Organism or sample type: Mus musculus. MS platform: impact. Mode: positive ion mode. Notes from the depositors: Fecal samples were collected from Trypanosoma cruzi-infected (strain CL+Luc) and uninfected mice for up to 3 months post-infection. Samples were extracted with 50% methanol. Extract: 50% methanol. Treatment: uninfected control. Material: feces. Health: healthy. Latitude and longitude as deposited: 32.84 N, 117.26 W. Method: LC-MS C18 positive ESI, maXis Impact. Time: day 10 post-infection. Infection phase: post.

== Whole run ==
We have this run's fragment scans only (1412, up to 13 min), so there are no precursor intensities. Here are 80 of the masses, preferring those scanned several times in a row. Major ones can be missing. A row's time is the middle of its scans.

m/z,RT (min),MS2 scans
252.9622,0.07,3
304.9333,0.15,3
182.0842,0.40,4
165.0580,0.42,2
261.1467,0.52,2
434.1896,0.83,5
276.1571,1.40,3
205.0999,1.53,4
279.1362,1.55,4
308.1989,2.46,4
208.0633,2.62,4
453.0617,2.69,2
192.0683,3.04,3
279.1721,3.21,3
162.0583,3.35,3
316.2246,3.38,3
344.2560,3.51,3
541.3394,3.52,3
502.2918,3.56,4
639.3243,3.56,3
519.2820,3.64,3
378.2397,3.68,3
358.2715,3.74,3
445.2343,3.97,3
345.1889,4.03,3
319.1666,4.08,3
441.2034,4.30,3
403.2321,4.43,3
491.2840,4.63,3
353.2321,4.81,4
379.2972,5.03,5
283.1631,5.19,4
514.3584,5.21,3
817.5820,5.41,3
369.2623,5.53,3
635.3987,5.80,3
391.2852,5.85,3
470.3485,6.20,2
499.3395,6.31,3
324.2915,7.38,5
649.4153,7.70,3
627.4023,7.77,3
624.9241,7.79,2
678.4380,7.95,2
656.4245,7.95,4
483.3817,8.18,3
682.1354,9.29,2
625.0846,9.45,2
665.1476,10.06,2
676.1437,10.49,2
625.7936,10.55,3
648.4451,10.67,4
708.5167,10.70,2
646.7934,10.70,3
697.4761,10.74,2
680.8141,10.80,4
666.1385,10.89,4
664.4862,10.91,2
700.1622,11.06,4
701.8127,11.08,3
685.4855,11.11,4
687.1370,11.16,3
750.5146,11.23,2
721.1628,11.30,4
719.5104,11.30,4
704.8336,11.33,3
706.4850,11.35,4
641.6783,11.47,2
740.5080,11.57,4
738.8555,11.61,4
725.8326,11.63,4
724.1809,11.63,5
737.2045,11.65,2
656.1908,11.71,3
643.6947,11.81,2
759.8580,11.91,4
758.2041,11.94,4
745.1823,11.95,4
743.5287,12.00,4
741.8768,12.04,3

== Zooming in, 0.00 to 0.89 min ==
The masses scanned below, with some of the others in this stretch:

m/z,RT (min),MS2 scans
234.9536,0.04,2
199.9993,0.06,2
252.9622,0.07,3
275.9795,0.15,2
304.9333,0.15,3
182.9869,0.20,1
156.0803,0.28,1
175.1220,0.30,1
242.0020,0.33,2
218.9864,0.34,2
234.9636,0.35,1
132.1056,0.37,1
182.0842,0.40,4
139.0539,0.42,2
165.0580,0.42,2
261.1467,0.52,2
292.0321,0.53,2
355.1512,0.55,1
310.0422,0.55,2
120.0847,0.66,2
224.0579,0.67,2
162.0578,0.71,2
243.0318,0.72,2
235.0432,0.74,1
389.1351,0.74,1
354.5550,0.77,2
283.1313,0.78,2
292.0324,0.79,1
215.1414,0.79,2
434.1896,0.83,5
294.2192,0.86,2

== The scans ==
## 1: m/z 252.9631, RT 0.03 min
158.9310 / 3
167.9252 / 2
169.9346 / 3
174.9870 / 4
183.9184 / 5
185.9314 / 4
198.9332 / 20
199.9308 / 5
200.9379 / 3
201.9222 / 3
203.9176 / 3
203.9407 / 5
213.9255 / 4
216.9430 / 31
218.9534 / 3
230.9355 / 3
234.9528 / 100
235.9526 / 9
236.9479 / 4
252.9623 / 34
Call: Likely inorganic or metal-containing ion. Estimated probability 0.80.

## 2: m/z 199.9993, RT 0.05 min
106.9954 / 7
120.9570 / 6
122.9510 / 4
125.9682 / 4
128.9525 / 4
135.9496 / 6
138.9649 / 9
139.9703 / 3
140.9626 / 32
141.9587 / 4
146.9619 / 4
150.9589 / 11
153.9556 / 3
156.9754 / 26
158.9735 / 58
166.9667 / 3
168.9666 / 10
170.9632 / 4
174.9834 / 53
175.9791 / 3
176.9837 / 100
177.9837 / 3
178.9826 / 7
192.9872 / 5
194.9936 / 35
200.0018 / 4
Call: Likely inorganic or metal-containing ion. Estimated probability 0.80.

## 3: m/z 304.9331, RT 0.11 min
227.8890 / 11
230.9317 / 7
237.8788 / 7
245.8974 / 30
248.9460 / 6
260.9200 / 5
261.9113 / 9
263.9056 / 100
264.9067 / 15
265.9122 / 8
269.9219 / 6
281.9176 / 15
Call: Likely inorganic or metal-containing ion. Estimated probability 0.80.

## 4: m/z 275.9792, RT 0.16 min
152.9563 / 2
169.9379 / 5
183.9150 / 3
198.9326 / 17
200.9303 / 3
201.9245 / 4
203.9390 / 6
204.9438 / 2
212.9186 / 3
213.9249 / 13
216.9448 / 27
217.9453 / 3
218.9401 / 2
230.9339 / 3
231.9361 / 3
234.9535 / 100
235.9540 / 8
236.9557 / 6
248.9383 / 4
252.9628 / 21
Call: Likely inorganic or metal-containing ion. Estimated probability 0.80.

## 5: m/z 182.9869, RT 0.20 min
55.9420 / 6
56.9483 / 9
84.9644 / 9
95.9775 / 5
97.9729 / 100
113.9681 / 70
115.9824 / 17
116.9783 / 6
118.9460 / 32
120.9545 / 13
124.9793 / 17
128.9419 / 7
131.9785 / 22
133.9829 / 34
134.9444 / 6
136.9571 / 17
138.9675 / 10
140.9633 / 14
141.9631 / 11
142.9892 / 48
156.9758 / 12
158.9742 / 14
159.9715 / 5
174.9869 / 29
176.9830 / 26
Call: Likely inorganic or metal-containing ion. A better scan would help confirm this. Estimated probability 0.72.

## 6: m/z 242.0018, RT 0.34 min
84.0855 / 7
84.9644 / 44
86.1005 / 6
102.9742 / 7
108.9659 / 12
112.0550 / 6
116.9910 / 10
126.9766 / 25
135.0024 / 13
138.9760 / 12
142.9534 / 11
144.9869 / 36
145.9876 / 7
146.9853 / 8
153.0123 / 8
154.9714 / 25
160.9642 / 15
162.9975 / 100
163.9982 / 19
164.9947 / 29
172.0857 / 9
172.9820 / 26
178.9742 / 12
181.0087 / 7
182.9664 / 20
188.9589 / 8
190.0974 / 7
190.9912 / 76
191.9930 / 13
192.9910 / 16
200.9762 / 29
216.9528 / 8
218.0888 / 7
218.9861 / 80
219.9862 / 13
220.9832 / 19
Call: Likely inorganic or metal-containing ion. Estimated probability 0.80.

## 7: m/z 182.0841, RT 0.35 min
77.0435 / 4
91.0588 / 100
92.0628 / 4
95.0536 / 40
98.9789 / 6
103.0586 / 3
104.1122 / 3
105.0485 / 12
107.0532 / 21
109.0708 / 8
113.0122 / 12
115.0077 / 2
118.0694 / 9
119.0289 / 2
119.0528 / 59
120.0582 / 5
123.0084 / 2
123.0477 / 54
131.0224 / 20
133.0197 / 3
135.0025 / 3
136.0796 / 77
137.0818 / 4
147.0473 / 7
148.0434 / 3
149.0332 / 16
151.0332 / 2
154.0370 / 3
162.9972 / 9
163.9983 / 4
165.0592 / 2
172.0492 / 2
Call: Precursor loses CH2O2 to 136.0796, C2H5NO2 to 107.0532. Tentative formulas, best first: C6H16NO3S+, score 0.58. If right, neutral C6H15NO3S, [M+H]+. Assuming C6H16NO3S+: assigned ions: 136.0796 C5H14NOS+, 123.0477 C4H11O2S+, 119.0528 C5H11OS+, 91.0588 C4H11S+.

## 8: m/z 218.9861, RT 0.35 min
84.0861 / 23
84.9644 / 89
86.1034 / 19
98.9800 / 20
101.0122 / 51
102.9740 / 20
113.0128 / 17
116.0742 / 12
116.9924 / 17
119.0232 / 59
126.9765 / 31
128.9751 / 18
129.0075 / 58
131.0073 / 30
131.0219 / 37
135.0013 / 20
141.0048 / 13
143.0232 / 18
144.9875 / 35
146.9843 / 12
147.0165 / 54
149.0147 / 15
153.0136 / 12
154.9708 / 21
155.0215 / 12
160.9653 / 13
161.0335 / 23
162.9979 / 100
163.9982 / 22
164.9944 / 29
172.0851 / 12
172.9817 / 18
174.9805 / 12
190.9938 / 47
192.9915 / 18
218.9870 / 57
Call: Precursor loses CH2O2 to 172.9817, CH2O2 + H2O to 154.9708.

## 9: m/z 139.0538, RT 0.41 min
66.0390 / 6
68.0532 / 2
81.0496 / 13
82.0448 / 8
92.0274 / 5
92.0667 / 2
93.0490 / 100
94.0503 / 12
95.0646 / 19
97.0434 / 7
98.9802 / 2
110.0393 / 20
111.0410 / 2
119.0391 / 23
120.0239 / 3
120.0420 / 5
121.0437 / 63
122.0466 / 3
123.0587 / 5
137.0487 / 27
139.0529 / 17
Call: Precursor loses H2O to 121.0437, CO2 to 95.0646, CH2O2 to 93.0490. Tentative formulas, best first: C3H11N2O2S+, score 0.62. If right, neutral C3H10N2O2S, [M+H]+. Assuming C3H11N2O2S+: assigned ions: 121.0437 C3H9N2OS+, 93.0490 C2H9N2S+.

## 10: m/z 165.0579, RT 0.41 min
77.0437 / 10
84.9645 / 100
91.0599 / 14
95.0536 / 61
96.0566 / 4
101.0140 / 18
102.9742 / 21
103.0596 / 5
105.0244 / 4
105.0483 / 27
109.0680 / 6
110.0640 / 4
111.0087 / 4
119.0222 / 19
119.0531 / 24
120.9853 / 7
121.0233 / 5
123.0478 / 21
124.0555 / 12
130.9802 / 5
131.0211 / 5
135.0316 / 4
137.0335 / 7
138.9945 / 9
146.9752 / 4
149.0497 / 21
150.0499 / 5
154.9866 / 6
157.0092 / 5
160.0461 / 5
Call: Likely inorganic or metal-containing ion. A better scan would help confirm this. Estimated probability 0.70.

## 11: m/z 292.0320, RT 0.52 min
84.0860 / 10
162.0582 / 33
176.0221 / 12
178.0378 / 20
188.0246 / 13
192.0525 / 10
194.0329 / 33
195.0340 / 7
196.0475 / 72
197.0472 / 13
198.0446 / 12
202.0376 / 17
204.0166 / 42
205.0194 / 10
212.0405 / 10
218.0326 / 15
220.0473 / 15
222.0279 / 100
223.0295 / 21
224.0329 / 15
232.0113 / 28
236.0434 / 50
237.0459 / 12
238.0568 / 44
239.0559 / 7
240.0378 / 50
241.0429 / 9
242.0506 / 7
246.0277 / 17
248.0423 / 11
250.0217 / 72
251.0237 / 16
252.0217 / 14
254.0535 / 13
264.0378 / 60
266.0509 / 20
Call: Reads as calcium adduct ion (CaC12H14NO3S+). Estimated probability 0.84.

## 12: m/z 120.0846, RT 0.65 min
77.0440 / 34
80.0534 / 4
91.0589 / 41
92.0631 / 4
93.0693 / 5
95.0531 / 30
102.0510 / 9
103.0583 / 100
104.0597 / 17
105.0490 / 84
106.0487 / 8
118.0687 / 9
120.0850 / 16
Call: Precursor loses NH3 to 103.0583. Tentative composition C5H14NS+. The call may need more than this one scan. Much of the strong signal is not assigned to this ion.

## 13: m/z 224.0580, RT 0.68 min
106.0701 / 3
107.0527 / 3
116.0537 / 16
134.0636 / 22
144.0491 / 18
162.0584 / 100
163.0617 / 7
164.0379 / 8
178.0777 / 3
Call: Tentative composition C7H14NO5S+. Another ion of the same compound would help confirm this. Estimated probability 0.61.

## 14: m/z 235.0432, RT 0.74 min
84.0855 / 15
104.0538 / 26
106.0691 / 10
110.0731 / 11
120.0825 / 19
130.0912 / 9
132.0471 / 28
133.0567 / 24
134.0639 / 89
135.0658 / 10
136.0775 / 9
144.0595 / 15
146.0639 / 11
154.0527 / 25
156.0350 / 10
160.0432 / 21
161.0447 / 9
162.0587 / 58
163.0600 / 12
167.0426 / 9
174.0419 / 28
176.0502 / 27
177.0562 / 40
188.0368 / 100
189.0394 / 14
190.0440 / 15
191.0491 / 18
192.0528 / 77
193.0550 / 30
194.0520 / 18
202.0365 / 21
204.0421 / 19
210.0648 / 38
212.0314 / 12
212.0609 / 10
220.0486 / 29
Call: No annotation.

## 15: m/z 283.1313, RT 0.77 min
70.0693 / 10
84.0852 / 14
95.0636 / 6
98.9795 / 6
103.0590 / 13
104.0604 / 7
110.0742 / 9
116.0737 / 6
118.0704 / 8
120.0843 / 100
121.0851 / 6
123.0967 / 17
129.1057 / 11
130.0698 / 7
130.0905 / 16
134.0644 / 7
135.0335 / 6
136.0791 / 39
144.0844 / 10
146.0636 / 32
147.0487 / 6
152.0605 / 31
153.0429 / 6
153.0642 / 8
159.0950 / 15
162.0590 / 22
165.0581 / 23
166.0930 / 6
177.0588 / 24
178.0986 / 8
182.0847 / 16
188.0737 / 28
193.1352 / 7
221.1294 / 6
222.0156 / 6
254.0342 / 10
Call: Ion formula C13H19N2O5+; adduct and structure open. A better scan would help confirm this. Much of the strong signal is not assigned to this ion.

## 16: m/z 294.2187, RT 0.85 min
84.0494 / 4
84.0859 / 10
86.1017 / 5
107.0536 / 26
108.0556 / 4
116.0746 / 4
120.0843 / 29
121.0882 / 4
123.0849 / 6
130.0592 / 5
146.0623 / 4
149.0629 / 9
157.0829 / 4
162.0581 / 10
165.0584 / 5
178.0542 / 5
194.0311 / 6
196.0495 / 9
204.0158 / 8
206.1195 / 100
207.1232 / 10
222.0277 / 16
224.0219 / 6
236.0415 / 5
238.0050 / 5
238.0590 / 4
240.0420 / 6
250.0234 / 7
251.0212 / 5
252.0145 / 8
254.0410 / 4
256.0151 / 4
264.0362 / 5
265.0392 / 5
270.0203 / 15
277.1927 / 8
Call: Tentative composition C16H28N3O2+. A better scan would help confirm this. Estimated probability 0.68.
Chance of each structure for C16H27N3O2 [M+H]+: 0.12 NCCCCNCCCNC(=O)CCc1ccc(O)cc1 (in silico); 0.03 NCCCNCCCCNC(=O)CCc1ccc(O)cc1 (in silico); 0.85 other

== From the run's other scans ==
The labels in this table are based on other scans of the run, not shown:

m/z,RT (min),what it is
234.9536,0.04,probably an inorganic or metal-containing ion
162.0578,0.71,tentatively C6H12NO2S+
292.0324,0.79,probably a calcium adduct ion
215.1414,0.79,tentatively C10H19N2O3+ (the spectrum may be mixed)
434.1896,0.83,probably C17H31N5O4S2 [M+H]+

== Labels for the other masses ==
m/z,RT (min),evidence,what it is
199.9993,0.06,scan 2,probably an inorganic or metal-containing ion
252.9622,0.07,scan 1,probably an inorganic or metal-containing ion
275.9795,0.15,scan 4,probably an inorganic or metal-containing ion
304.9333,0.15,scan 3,probably an inorganic or metal-containing ion
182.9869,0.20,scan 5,probably an inorganic or metal-containing ion
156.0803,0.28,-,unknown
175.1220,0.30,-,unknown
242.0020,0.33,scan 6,probably an inorganic or metal-containing ion
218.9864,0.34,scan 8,unknown
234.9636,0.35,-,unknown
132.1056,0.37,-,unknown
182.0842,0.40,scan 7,unknown
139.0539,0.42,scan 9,unknown
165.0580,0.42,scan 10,probably an inorganic or metal-containing ion
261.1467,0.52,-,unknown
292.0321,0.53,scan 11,probably a calcium adduct ion
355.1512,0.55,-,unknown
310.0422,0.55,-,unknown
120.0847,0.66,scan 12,tentatively C5H14NS+ (the spectrum may be mixed)
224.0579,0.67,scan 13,tentatively C7H14NO5S+
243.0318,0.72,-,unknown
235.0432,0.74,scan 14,unknown
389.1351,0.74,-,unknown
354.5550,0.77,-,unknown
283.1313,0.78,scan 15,probably C13H19N2O5+ (the spectrum may be mixed)
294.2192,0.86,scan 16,tentatively C16H28N3O2+